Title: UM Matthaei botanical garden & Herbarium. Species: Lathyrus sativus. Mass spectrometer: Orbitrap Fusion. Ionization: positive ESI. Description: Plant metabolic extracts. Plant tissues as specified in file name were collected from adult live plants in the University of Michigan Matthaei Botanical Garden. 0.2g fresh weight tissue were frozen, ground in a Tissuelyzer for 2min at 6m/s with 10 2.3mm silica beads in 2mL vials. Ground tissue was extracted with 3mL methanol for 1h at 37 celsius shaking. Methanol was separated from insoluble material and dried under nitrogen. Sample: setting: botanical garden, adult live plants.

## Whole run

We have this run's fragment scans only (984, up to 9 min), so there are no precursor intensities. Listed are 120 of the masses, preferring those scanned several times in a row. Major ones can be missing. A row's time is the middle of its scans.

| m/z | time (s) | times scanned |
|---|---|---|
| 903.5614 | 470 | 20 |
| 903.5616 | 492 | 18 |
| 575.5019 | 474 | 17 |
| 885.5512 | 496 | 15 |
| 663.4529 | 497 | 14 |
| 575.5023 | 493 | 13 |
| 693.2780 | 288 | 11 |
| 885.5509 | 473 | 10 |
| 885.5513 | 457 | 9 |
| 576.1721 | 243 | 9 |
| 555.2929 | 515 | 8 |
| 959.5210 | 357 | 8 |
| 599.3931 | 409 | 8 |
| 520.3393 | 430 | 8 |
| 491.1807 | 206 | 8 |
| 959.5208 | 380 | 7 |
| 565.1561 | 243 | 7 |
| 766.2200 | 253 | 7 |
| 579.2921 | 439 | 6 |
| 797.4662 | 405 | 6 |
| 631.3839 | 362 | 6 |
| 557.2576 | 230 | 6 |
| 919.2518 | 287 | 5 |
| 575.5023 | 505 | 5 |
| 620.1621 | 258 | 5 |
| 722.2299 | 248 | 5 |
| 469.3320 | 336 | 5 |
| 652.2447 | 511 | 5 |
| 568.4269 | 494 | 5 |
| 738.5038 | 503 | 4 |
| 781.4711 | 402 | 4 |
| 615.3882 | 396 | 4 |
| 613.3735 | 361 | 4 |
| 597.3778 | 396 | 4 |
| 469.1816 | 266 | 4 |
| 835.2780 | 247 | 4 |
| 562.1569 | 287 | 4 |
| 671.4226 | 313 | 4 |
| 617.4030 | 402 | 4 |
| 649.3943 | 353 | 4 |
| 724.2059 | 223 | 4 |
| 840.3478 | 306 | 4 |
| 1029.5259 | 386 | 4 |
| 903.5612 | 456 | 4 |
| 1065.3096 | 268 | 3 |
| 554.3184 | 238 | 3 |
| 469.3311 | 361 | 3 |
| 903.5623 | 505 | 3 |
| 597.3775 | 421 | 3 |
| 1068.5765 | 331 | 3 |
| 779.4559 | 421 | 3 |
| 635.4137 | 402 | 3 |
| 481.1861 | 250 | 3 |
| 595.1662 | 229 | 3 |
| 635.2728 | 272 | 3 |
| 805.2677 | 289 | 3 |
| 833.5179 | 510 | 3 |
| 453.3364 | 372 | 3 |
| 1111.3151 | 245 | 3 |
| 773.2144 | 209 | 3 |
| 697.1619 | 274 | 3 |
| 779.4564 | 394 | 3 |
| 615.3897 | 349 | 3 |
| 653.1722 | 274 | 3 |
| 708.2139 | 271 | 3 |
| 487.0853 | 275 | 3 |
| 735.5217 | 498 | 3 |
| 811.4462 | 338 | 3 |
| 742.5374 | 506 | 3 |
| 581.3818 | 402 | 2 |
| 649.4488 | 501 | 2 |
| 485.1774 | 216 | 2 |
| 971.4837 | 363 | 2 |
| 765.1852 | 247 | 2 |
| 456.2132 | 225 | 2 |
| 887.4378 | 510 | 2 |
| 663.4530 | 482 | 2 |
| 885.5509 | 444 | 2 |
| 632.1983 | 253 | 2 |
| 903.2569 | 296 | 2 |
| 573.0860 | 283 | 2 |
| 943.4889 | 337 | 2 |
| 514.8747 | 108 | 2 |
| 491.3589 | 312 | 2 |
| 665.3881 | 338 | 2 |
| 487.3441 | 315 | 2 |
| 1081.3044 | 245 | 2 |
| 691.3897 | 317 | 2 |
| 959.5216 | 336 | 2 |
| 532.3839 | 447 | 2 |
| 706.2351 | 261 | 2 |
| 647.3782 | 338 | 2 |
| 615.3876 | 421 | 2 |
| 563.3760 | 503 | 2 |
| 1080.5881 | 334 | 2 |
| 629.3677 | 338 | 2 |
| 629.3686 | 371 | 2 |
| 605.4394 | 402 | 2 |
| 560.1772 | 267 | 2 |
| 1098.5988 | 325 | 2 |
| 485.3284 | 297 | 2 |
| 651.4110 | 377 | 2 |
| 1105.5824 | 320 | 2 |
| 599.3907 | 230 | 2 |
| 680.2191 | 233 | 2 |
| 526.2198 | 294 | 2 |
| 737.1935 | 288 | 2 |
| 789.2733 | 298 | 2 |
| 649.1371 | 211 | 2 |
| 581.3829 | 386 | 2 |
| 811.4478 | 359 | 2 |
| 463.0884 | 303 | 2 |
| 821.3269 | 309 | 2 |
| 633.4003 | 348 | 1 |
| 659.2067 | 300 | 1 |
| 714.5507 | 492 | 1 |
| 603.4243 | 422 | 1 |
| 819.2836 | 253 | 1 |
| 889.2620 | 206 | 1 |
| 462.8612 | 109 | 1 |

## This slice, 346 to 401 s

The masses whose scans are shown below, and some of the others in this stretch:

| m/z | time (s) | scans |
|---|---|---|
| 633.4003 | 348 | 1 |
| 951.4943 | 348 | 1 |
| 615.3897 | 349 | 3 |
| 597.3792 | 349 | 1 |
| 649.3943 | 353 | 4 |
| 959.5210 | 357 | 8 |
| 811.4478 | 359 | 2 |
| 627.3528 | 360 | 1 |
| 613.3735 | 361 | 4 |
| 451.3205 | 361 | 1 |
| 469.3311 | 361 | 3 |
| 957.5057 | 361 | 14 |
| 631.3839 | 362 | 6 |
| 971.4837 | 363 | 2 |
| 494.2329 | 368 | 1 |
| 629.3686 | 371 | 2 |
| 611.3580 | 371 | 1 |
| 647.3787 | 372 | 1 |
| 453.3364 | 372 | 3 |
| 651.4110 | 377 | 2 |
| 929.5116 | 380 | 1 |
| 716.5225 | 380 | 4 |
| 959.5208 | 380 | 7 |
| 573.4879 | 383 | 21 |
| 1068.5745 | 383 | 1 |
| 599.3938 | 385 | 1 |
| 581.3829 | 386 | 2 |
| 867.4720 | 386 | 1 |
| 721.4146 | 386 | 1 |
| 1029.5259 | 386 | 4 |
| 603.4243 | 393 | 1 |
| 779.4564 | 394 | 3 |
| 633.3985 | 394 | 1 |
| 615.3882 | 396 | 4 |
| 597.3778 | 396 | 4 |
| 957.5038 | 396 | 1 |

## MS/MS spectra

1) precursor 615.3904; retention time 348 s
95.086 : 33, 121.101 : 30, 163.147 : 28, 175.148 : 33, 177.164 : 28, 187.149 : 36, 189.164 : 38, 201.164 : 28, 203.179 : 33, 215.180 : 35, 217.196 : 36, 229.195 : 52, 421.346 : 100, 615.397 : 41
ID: Level 3: related to the [M+H]+ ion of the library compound, CC(=O)OCC1(C)C(OC(C)=O)CCC2(C)CC3CCC4=C(CC(=O)C5C4(C)CCC(OC(C)=O)C5(C)C)CC3(C)CC21, with +O (+15.9949 Da). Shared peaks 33, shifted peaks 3. Likely C36H54O8, observed as [M+H]+. Suggests an extra oxygen (hydroxylated or oxidized form). Treat the relationship as a lead only.
Peaks:
95.086 C7H11+
121.101 C9H13+
175.148 C13H19+
177.164 C13H21+
187.149 C14H19+
189.164 C14H21+
201.164 C15H21+
203.179 C15H23+
215.180 C16H23+
217.196 C16H25+
229.195 C17H25+
421.346 C30H45O+
615.397 C36H55O8+ precursor

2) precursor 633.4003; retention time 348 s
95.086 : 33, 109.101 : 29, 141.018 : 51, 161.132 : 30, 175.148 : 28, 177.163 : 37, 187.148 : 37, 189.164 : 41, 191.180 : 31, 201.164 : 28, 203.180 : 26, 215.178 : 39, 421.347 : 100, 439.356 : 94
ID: Composition C36H57O9+; not identified further. Estimated probability 1.00.
Peaks:
95.086 C7H11+
109.101 C8H13+
141.018 C6H5O4+
161.132 C12H17+
175.148 C13H19+
177.163 C13H21+
187.148 C14H19+
189.164 C14H21+
191.180 C14H23+
201.164 C15H21+
203.180 C15H23+
421.347 C30H45O+
439.356 C30H47O2+

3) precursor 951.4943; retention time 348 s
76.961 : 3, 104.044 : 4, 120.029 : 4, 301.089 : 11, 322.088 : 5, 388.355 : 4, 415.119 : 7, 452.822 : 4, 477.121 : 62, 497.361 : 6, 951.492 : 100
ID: Likely formula C47H76O18 ([M+Na]+, ion C47H76NaO18+). Estimated probability 0.96.
Candidates for C47H76O18 [M+Na]+, with the chance of each:
CC1OC(OC2C(OC3C(OC4CCC5(C)C(CCC6(C)C5CC=C5C7CC(C)(CO)CC(O)C7(C)CCC56C)C4(C)CO)OC(C(=O)O)C(O)C3O)OCC(O)C2O)C(O)C(O)C1O (0.20)
CC1OC(OC2C(OC3C(OC4CCC5(C)C(CCC6(C)C5CC=C5C7CC(C)(C)C(O)C(O)C7(C)CCC56C)C4(C)CO)OC(C(=O)O)C(O)C3O)OCC(O)C2O)C(O)C(O)C1O (0.03)
something else (0.77)
Peaks:
301.089 C11H18NaO8+
497.361 C30H50NaO4+
951.492 C47H76NaO18+ precursor

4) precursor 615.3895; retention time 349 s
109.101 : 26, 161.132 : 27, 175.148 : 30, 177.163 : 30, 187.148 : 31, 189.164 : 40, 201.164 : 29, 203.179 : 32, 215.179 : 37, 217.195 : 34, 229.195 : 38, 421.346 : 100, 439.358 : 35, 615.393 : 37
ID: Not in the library, but it fragments like a known compound (CC(=O)OCC1(C)C(OC(C)=O)CCC2(C)CC3CCC4=C(CC(=O)C5C4(C)CCC(OC(C)=O)C5(C)C)CC3(C)CC21) offset by +15.9949 = +O. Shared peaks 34, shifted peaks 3. Ion C36H55O8+, neutral C36H54O8. Suggests an extra oxygen (hydroxylated or oxidized form). Treat the relationship as a lead only.
Peaks:
109.101 C8H13+
161.132 C12H17+
175.148 C13H19+
177.163 C13H21+
187.148 C14H19+
189.164 C14H21+
201.164 C15H21+
203.179 C15H23+
215.179 C16H23+
217.195 C16H25+
229.195 C17H25+
421.346 C30H45O+
439.358 C30H47O2+
615.393 C36H55O8+ precursor

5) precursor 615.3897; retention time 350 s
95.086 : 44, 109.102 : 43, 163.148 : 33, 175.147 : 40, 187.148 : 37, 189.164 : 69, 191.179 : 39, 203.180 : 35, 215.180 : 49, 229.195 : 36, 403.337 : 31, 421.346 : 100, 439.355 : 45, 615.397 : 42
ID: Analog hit: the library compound | CC(=O)OCC1(C)C(OC(C)=O)CCC2(C)CC3CCC4C(=CC(=O)C5C(C)(C)C(OC(C)=O)CCC45C)CC3(C)CC21 | [M+H]+ | delta +15.9949 | +O. (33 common, 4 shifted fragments) Ion C36H55O8+, neutral C36H54O8. Most simply an extra oxygen (hydroxylated or oxidized form), position undetermined. The formula is firmer than the structure.
Peaks:
95.086 C7H11+
109.102 C8H13+
163.148 C12H19+
187.148 C14H19+
189.164 C14H21+
191.179 C14H23+
203.180 C15H23+
215.180 C16H23+
229.195 C17H25+
421.346 C30H45O+
615.397 C36H55O8+ precursor

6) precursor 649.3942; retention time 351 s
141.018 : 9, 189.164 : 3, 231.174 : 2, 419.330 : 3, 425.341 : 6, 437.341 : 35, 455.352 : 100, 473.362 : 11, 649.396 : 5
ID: Likely formula C36H56O10 ([M+H]+, ion C36H57O10+). Estimated probability 0.95.
Peaks:
141.018 C6H5O4+
425.341 C29H45O2+
437.341 C30H45O2+
455.352 C30H47O3+
473.362 C30H49O4+
649.396 C36H57O10+ precursor

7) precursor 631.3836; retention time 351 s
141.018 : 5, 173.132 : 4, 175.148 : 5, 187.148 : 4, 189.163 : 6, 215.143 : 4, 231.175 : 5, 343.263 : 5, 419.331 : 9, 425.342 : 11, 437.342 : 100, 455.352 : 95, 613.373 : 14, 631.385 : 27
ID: Composition C36H55O9+; not identified further. Estimated probability 1.00.
Peaks:
141.018 C6H5O4+
175.148 C13H19+
189.163 C14H21+
215.143 C15H19O+
231.175 C16H23O+
343.263 C23H35O2+
419.331 C30H43O+
425.342 C29H45O2+
437.342 C30H45O2+
455.352 C30H47O3+
613.373 C36H53O8+ loss of H2O
631.385 C36H55O9+ precursor

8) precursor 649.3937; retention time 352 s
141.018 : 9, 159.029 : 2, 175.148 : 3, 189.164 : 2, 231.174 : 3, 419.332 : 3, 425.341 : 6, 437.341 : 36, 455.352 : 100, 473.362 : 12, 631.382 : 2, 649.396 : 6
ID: Likely formula C36H56O10 ([M+H]+, ion C36H57O10+). Estimated probability 0.94.
Peaks:
141.018 C6H5O4+
425.341 C29H45O2+
437.341 C30H45O2+
455.352 C30H47O3+
473.362 C30H49O4+
649.396 C36H57O10+ precursor

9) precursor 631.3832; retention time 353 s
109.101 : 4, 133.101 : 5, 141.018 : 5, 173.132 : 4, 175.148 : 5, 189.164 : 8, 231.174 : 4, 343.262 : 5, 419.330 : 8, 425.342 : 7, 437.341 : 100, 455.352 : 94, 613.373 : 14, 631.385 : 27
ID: Composition C36H55O9+; not identified further. Estimated probability 1.00.
Peaks:
133.101 C10H13+
141.018 C6H5O4+
173.132 C13H17+
175.148 C13H19+
189.164 C14H21+
231.174 C16H23O+
343.262 C23H35O2+
419.330 C30H43O+
425.342 C29H45O2+
437.341 C30H45O2+
455.352 C30H47O3+
613.373 C36H53O8+ loss of H2O
631.385 C36H55O9+ precursor

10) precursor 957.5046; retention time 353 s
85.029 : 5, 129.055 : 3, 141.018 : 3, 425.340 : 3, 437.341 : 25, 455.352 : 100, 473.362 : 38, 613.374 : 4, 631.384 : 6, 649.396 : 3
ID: Likely formula C48H76O19 ([M+H]+, ion C48H77O19+). Estimated probability 0.93.
Candidates for C48H76O19 [M+H]+, with the chance of each:
CC1OC(OC2C(OC3C(OC4CCC5(C)C(CCC6(C)C5CC=C5C7CC(C)(C)CC(O)C7(C)CC(=O)C56C)C4(C)CO)OC(C(=O)O)C(O)C3O)OC(CO)C(O)C2O)C(O)C(O)C1O (0.07)
CC1OC(OC2C(OC3C(OC4CCC5(C)C(CCC6(C)C5C(=O)C=C5C7CC(C)(C)CC(O)C7(C)CCC56C)C4(C)CO)OC(C(=O)O)C(O)C3O)OC(CO)C(O)C2O)C(O)C(O)C1O (0.04)
something else (0.89)
Peaks:
85.029 C4H5O2+
437.341 C30H45O2+
455.352 C30H47O3+
473.362 C30H49O4+
631.384 C36H55O9+

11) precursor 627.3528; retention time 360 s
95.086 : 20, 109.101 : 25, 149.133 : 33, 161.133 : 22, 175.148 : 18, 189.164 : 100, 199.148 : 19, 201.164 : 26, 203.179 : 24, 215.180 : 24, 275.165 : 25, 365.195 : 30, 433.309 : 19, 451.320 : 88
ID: Composition C36H51O9+; not identified further. Estimated probability 0.99.
Peaks:
95.086 C7H11+
109.101 C8H13+
149.133 C11H17+
161.133 C12H17+
175.148 C13H19+
189.164 C14H21+
199.148 C15H19+
201.164 C15H21+
203.179 C15H23+
215.180 C16H23+
275.165 C17H23O3+
433.309 C30H41O2+
451.320 C30H43O3+

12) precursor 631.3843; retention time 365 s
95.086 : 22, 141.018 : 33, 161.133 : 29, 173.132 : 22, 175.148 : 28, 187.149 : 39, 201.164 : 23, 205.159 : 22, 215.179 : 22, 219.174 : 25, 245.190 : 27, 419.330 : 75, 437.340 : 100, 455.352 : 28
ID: Composition C36H55O9+; not identified further. Estimated probability 1.00.
Peaks:
95.086 C7H11+
141.018 C6H5O4+
161.133 C12H17+
173.132 C13H17+
175.148 C13H19+
187.149 C14H19+
201.164 C15H21+
205.159 C14H21O+
215.179 C16H23+
219.174 C15H23O+
245.190 C17H25O+
419.330 C30H43O+
437.340 C30H45O2+
455.352 C30H47O3+

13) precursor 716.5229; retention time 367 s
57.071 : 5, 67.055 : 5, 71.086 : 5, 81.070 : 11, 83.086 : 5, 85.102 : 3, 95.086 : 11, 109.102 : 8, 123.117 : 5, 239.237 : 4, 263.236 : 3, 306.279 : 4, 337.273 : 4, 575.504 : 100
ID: [M+H]+ of PE 34:2, C39H74NO8P (rule-based lipid annotation).
Peaks:
57.071 C4H9+
67.055 C5H7+
71.086 C5H11+
81.070 C6H9+
83.086 C6H11+
95.086 C7H11+
109.102 C8H13+
123.117 C9H15+
239.237 C16H31O+
306.279 C20H36NO+
575.504 C37H67O4+

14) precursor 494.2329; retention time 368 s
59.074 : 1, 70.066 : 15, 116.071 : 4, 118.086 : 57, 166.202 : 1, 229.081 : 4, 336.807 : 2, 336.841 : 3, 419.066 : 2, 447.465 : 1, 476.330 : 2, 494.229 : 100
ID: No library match. Formula candidates: C32H32NO4+ 0.60. Top candidate: [M+H]+ of C32H31NO4. Assuming C32H32NO4+: peaks explained: 118.086 C5H12NO2+, 116.071 C5H10NO2+, 70.066 C4H8N+.

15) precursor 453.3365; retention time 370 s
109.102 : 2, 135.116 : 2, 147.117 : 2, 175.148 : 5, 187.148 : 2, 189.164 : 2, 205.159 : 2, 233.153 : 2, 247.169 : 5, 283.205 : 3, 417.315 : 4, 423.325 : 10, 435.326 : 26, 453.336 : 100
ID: Composition C30H45O3+; not identified further. Estimated probability 1.00.
Peaks:
109.102 C8H13+
135.116 C10H15+
147.117 C11H15+
175.148 C13H19+
187.148 C14H19+
189.164 C14H21+
205.159 C14H21O+
247.169 C16H23O2+
417.315 C30H41O+ loss of 2 H2O
423.325 C29H43O2+ loss of CH2O
435.326 C30H43O2+ loss of H2O
453.336 C30H45O3+ precursor

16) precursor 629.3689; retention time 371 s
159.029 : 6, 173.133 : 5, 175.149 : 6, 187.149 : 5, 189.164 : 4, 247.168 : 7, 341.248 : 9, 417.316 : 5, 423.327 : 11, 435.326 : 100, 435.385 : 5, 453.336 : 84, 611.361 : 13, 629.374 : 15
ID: Composition C36H53O9+; not identified further. Estimated probability 0.98.
Peaks:
159.029 C6H7O5+
173.133 C13H17+
175.149 C13H19+
187.149 C14H19+
341.248 C23H33O2+
417.316 C30H41O+
423.327 C29H43O2+
435.326 C30H43O2+
453.336 C30H45O3+
611.361 C36H51O8+ loss of H2O
629.374 C36H53O9+ precursor

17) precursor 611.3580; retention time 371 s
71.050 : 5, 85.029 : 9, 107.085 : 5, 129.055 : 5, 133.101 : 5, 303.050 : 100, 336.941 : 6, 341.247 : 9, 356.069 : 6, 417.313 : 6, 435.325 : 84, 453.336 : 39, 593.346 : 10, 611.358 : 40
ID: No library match. Formula candidates: C36H51O8+ 0.82. Top candidate: [M+H]+ of C36H50O8. Assuming C36H51O8+: fragment formulas: 593.346 C36H49O7+, 453.336 C30H45O3+, 435.325 C30H43O2+, 341.247 C23H33O2+, 303.050 C15H11O7+, 133.101 C10H13+, 129.055 C6H9O3+, 107.085 C8H11+, 85.029 C4H5O2+, 71.050 C4H7O+. Precursor loses C6H8O6 to 435.325.

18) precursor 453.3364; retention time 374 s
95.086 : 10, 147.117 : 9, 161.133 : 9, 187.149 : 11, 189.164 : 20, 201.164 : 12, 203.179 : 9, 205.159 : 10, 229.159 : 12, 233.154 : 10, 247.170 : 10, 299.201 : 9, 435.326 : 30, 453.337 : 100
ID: Composition C30H45O3+; not identified further. Estimated probability 1.00. Class: Prenol lipids.
Peaks:
95.086 C7H11+
147.117 C11H15+
161.133 C12H17+
187.149 C14H19+
189.164 C14H21+
201.164 C15H21+
203.179 C15H23+
205.159 C14H21O+
229.159 C16H21O+
233.154 C15H21O2+
247.170 C16H23O2+
299.201 C20H27O2+
435.326 C30H43O2+ loss of H2O
453.337 C30H45O3+ precursor

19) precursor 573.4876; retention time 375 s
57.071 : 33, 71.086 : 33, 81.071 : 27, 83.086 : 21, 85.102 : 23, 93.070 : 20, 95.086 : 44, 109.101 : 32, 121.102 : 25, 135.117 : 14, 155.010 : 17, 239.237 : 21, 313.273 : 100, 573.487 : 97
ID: Ion formula probably C37H65O4+. Estimated probability 0.88.
Peaks:
57.071 C4H9+
71.086 C5H11+
81.071 C6H9+
83.086 C6H11+
85.102 C6H13+
93.070 C7H9+
95.086 C7H11+
109.101 C8H13+
121.102 C9H13+
135.117 C10H15+
239.237 C16H31O+
313.273 C19H37O3+
573.487 C37H65O4+ precursor

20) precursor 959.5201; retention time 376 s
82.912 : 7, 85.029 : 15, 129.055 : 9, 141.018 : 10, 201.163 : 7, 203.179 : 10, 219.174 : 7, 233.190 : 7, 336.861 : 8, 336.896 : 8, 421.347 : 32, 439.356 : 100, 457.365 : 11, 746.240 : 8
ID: Likely formula C48H78O19 ([M+H]+, ion C48H79O19+). Estimated probability 0.99. Class: Prenol lipids.
Candidates for C48H78O19 [M+H]+, with the chance of each:
CC1OC(OC2C(OC3C(OC4CCC5(C)C(CCC6(C)C5CC=C5C7CC(C)(CO)CC(O)C7(C)CCC56C)C4(C)CO)OC(C(=O)O)C(O)C3O)OC(CO)C(O)C2O)C(O)C(O)C1O (0.38)
soyasaponin A3, CC1OC(OC2C(OC3C(OC4CCC5(C)C(CCC6(C)C5CC=C5C7CC(C)(C)C(O)C(O)C7(C)CCC56C)C4(C)CO)OC(C(=O)O)C(O)C3O)OC(CO)C(O)C2O)C(O)C(O)C1O (0.10)
something else (0.52)
Peaks:
85.029 C4H5O2+
129.055 C6H9O3+
141.018 C6H5O4+
201.163 C15H21+
203.179 C15H23+
219.174 C15H23O+
233.190 C16H25O+
421.347 C30H45O+
439.356 C30H47O2+

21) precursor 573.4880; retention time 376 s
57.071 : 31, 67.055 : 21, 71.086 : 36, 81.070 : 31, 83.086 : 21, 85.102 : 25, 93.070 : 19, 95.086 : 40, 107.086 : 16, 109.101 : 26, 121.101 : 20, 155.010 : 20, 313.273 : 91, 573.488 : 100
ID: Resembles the [M+H-H2O]+ spectrum of DG 34:1 (m/z 577.5190); the precursor differs by -H4. (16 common, 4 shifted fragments) Ion formula C37H65O4+. The link is tentative.
Peaks:
57.071 C4H9+
67.055 C5H7+
71.086 C5H11+
81.070 C6H9+
83.086 C6H11+
85.102 C6H13+
93.070 C7H9+
95.086 C7H11+
107.086 C8H11+
109.101 C8H13+
121.101 C9H13+
573.488 C37H65O4+ precursor

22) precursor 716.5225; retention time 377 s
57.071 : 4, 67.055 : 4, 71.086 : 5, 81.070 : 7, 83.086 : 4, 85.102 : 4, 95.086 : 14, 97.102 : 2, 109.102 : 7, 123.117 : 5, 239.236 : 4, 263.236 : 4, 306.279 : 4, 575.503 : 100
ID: [M+H]+ of PE 34:2, C39H74NO8P (rule-based lipid annotation). Only the total of carbons and double bonds is known.
Peaks:
57.071 C4H9+
67.055 C5H7+
71.086 C5H11+
81.070 C6H9+
83.086 C6H11+
95.086 C7H11+
109.102 C8H13+
123.117 C9H15+
306.279 C20H36NO+
575.503 C37H67O4+

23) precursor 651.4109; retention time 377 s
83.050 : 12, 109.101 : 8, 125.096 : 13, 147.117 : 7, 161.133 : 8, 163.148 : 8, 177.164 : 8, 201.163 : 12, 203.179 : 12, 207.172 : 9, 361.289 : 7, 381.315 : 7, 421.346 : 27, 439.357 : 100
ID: Composition C36H59O10+; not identified further. Estimated probability 0.93.
Peaks:
83.050 C5H7O+
109.101 C8H13+
125.096 C8H13O+
147.117 C11H15+
161.133 C12H17+
163.148 C12H19+
177.164 C13H21+
203.179 C15H23+
381.315 C27H41O+
421.346 C30H45O+
439.357 C30H47O2+

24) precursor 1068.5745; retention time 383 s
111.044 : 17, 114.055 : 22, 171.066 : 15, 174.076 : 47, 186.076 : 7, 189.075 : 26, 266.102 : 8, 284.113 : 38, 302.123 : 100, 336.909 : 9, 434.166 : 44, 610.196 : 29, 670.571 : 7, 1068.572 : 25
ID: Ion formula probably C52H87NNaO20+. Another ion of the same compound would help confirm this. Estimated probability 0.81.
Peaks:
111.044 C6H7O2+
114.055 C5H8NO2+
171.066 C8H11O4+
174.076 C7H12NO4+
186.076 C8H12NO4+
189.075 C8H13O5+
610.196 C22H37NNaO17+
1068.572 C52H87NNaO20+ precursor

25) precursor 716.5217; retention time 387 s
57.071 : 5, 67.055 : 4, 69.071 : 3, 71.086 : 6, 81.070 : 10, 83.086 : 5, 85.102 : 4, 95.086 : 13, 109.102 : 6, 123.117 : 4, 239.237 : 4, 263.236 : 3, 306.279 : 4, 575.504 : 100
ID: Lipid: PE 34:2 (C39H74NO8P, [M+H]+).
Peaks:
57.071 C4H9+
71.086 C5H11+
81.070 C6H9+
83.086 C6H11+
85.102 C6H13+
95.086 C7H11+
109.102 C8H13+
575.504 C37H67O4+

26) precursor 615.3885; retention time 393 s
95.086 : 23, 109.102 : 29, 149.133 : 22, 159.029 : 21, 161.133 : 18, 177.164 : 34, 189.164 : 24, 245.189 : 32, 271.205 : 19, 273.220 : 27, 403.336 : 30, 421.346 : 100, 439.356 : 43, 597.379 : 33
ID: Composition C36H55O8+; not identified further. Estimated probability 0.97.
Peaks:
95.086 C7H11+
109.102 C8H13+
149.133 C11H17+
159.029 C6H7O5+
161.133 C12H17+
177.164 C13H21+
189.164 C14H21+
245.189 C17H25O+
271.205 C19H27O+
403.336 C30H43+
421.346 C30H45O+
439.356 C30H47O2+
597.379 C36H53O7+ loss of H2O

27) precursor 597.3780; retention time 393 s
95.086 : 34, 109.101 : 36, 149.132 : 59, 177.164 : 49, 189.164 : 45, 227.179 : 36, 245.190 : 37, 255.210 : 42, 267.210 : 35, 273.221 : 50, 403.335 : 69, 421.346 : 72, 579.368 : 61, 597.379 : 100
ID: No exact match. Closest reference: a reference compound, CC(=O)OCC1(C)C(OC(C)=O)CCC2(C)CC3CCC4C(=CC(=O)C5C(C)(C)C(OC(C)=O)CCC45C)CC3(C)CC21 ([M+H]+ 599.3942), shifted by -2.0157 (-H2). 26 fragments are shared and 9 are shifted. Formula C36H52O7, [M+H]+. The link is tentative.
Peaks:
95.086 C7H11+
109.101 C8H13+
149.132 C11H17+
177.164 C13H21+
189.164 C14H21+
227.179 C17H23+
245.190 C17H25O+
255.210 C19H27+
403.335 C30H43+
421.346 C30H45O+
579.368 C36H51O6+ loss of H2O
597.379 C36H53O7+ precursor

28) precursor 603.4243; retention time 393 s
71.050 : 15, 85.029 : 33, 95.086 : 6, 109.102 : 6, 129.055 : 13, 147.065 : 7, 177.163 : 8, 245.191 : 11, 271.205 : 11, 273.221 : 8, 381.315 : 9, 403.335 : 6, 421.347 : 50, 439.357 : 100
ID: Likely formula C36H58O7 ([M+H]+, ion C36H59O7+). Estimated probability 0.80.
Peaks:
71.050 C4H7O+
85.029 C4H5O2+
95.086 C7H11+
109.102 C8H13+
129.055 C6H9O3+
147.065 C6H11O4+
177.163 C13H21+
245.191 C17H25O+
271.205 C19H27O+
273.221 C19H29O+
381.315 C27H41O+
421.347 C30H45O+
439.357 C30H47O2+

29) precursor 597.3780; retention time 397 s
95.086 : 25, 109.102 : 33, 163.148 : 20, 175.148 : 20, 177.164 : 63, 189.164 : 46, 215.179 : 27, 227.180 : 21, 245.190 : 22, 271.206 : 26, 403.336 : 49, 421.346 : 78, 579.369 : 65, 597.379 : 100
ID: Composition C36H53O7+; not identified further. Estimated probability 0.99.
Peaks:
95.086 C7H11+
109.102 C8H13+
163.148 C12H19+
175.148 C13H19+
177.164 C13H21+
189.164 C14H21+
215.179 C16H23+
227.180 C17H23+
245.190 C17H25O+
271.206 C19H27O+
403.336 C30H43+
421.346 C30H45O+
579.369 C36H51O6+ loss of H2O
597.379 C36H53O7+ precursor

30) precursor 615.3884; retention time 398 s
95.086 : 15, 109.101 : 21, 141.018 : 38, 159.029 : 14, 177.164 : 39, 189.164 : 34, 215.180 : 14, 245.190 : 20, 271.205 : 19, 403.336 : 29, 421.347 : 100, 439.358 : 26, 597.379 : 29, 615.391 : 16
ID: Composition C36H55O8+; not identified further. Estimated probability 0.97.
Peaks:
95.086 C7H11+
109.101 C8H13+
141.018 C6H5O4+
159.029 C6H7O5+
177.164 C13H21+
189.164 C14H21+
215.180 C16H23+
245.190 C17H25O+
271.205 C19H27O+
403.336 C30H43+
421.347 C30H45O+
439.358 C30H47O2+
597.379 C36H53O7+ loss of H2O
615.391 C36H55O8+ precursor

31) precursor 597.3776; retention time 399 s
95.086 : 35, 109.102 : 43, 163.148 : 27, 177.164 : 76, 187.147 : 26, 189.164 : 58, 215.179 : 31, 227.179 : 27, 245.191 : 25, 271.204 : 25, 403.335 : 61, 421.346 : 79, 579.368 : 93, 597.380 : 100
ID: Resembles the [M+H]+ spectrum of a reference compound (CC(=O)OCC1(C)C(OC(C)=O)CCC2(C)CC3CCC4C(=CC(=O)C5C(C)(C)C(OC(C)=O)CCC45C)CC3(C)CC21, m/z 599.3942); the precursor differs by -H2. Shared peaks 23, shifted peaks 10. Likely C36H52O7, observed as [M+H]+. The formula is firmer than the structure.
Peaks:
95.086 C7H11+
109.102 C8H13+
177.164 C13H21+
189.164 C14H21+
215.179 C16H23+
245.191 C17H25O+
403.335 C30H43+
421.346 C30H45O+
579.368 C36H51O6+ loss of H2O
597.380 C36H53O7+ precursor

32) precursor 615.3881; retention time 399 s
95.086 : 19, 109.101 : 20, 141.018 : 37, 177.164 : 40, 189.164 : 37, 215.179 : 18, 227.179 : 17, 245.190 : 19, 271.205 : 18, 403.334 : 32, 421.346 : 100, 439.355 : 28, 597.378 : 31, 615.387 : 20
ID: Composition C36H55O8+; not identified further. Estimated probability 0.97.
Peaks:
95.086 C7H11+
109.101 C8H13+
141.018 C6H5O4+
177.164 C13H21+
189.164 C14H21+
215.179 C16H23+
227.179 C17H23+
245.190 C17H25O+
271.205 C19H27O+
421.346 C30H45O+
597.378 C36H53O7+ loss of H2O
615.387 C36H55O8+ precursor

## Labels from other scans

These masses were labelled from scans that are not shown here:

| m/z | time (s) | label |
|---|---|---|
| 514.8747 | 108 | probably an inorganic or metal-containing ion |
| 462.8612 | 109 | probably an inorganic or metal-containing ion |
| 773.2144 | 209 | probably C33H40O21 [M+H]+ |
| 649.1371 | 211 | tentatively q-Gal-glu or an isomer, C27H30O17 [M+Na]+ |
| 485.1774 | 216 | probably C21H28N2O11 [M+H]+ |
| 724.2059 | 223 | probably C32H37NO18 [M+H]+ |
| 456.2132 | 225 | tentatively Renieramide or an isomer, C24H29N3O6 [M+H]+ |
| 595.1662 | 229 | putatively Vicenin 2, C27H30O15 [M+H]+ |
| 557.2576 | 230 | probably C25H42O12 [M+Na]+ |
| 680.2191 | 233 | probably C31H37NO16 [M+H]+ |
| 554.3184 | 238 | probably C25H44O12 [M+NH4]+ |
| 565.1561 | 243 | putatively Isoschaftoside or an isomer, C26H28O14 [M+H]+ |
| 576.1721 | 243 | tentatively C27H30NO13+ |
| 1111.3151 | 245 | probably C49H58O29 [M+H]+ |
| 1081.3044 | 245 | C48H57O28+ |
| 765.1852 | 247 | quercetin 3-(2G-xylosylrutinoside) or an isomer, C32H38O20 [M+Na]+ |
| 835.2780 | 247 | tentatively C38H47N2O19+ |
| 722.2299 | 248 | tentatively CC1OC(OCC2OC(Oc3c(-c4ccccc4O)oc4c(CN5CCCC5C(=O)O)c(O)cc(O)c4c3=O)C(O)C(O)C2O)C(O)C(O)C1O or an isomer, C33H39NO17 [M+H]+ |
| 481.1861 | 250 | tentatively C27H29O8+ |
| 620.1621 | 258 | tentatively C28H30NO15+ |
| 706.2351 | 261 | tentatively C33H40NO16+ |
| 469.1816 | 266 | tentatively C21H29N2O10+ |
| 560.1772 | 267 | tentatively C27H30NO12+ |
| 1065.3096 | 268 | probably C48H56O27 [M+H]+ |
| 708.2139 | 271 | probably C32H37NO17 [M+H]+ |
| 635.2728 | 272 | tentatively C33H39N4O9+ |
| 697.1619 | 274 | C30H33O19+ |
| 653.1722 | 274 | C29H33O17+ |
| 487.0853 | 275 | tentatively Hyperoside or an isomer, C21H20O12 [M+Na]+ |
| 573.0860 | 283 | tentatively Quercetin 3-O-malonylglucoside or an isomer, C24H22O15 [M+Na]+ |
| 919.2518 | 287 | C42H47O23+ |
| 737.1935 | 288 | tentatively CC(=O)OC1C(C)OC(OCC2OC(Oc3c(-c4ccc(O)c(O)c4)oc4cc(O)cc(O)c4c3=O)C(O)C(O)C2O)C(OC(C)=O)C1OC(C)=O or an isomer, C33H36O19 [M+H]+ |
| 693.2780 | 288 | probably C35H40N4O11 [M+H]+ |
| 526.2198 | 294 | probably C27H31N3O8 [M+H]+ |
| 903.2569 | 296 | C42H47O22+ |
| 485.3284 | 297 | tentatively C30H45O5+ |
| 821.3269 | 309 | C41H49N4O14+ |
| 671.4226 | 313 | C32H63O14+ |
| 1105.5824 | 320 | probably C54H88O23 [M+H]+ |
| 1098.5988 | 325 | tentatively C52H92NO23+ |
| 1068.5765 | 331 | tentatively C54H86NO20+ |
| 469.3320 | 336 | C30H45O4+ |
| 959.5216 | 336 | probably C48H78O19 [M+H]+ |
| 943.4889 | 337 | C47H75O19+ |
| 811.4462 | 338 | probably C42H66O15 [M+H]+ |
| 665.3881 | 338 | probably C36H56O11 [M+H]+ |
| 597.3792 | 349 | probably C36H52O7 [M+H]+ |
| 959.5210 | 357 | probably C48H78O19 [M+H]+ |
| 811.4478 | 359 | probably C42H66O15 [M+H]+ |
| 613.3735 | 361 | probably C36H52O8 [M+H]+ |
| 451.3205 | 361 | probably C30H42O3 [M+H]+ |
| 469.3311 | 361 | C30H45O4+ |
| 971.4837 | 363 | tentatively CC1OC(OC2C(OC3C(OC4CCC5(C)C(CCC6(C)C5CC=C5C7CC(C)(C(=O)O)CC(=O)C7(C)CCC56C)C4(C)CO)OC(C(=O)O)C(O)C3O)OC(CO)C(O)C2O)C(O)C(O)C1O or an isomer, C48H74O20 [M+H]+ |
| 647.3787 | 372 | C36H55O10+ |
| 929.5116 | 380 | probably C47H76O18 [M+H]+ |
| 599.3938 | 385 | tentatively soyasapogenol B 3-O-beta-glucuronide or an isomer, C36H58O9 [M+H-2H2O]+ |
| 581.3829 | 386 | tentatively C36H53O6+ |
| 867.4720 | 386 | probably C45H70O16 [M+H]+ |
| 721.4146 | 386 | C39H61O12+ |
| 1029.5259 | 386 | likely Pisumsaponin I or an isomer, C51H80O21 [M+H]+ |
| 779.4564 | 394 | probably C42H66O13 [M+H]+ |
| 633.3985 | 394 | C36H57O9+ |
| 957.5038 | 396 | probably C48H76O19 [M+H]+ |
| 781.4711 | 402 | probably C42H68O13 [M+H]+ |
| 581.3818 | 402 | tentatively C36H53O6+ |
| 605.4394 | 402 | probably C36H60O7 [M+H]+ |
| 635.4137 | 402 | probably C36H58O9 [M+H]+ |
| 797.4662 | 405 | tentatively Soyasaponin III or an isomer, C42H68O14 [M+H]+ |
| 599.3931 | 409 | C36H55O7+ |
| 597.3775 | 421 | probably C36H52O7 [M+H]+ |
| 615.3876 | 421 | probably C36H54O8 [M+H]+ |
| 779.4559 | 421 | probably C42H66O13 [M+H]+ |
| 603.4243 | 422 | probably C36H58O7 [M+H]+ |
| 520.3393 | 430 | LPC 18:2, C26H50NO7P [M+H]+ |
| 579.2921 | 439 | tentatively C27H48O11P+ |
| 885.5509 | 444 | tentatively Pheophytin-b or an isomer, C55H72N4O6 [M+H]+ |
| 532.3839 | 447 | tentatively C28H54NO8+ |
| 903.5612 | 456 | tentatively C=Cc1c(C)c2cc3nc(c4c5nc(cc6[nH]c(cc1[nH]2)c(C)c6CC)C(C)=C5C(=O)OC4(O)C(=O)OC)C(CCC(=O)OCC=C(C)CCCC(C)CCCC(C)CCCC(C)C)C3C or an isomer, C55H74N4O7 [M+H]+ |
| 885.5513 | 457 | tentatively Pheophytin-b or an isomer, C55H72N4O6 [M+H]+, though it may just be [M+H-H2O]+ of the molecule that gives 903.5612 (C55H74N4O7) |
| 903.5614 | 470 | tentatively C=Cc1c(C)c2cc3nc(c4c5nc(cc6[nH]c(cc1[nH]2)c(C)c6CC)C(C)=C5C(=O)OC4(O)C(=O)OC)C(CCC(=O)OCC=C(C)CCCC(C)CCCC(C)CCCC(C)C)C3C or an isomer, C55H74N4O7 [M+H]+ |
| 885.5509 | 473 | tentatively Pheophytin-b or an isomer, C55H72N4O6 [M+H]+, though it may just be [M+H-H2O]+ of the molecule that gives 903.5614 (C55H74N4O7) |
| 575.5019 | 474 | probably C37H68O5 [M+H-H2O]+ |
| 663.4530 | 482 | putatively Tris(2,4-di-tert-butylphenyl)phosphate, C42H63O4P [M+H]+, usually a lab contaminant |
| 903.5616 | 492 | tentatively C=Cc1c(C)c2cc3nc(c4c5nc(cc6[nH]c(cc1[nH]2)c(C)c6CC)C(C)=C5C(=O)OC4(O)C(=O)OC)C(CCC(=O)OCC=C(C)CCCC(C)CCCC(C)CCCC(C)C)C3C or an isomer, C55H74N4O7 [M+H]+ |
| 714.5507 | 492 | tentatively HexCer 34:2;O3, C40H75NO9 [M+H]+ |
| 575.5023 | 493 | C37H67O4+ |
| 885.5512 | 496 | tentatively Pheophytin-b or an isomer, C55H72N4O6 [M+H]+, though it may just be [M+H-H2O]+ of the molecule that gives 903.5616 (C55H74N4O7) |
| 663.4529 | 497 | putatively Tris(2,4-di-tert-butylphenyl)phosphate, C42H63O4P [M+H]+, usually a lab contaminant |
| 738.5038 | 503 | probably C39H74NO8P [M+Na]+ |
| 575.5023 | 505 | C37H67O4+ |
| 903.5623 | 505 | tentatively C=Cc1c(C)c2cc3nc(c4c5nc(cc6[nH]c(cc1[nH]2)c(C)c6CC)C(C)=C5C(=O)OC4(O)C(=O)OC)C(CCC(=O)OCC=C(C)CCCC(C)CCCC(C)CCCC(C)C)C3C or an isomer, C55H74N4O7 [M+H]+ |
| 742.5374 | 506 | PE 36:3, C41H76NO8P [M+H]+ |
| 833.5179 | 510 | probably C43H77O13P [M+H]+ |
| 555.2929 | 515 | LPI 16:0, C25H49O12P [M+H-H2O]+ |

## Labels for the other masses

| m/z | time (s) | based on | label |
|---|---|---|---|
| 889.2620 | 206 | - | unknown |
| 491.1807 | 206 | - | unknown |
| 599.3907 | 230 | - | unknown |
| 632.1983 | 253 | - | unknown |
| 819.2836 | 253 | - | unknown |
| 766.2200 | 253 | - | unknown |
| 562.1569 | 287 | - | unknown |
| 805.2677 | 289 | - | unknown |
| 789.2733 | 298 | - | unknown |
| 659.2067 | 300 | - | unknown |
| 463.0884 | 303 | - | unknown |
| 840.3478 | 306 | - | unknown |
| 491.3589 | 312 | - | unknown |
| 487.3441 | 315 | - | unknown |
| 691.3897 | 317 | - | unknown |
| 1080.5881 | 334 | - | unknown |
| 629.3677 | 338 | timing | probably [M+H-2H2O]+ of the molecule that gives 665.3881 (C36H56O11) |
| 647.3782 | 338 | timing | probably [M+H-H2O]+ of the molecule that gives 665.3881 (C36H56O11) |
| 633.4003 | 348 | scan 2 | C36H57O9+ |
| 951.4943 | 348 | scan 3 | probably C47H76O18 [M+Na]+ |
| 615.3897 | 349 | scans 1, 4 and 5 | probably C36H54O8 [M+H]+ |
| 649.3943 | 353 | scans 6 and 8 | probably C36H56O10 [M+H]+ |
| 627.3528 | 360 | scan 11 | C36H51O9+ |
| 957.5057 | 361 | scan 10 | probably C48H76O19 [M+H]+ |
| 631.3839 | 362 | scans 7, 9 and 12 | C36H55O9+ |
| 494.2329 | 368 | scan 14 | unknown |
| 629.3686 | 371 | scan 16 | C36H53O9+ |
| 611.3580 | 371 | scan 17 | unknown |
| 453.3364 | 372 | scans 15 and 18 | C30H45O3+ |
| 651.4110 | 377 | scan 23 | C36H59O10+ |
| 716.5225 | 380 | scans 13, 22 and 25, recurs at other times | PE 34:2, C39H74NO8P [M+H]+ (perhaps background, or a peak's tail) |
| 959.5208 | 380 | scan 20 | probably C48H78O19 [M+H]+ |
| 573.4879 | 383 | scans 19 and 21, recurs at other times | tentatively C37H65O4+ (perhaps background, or a peak's tail) |
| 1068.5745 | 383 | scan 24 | tentatively C52H87NNaO20+ |
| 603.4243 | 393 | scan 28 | probably C36H58O7 [M+H]+ |
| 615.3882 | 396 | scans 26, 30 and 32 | C36H55O8+ |
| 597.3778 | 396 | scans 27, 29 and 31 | probably C36H52O7 [M+H]+ |
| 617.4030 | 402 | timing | probably [M+H-H2O]+ of the molecule that gives 635.4137 (C36H58O9) |
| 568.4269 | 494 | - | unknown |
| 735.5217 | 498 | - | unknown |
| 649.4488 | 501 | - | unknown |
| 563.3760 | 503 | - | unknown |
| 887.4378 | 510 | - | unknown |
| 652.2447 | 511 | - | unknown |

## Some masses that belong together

- At 338 s, 3 masses probably come from one molecule, C36H56O11: 665.3881 [M+H]+, 647.3782 [M+H-H2O]+ and 629.3677 [M+H-2H2O]+.
- At 402 s, 2 masses probably come from one molecule, C36H58O9: 635.4137 [M+H]+ and 617.4030 [M+H-H2O]+.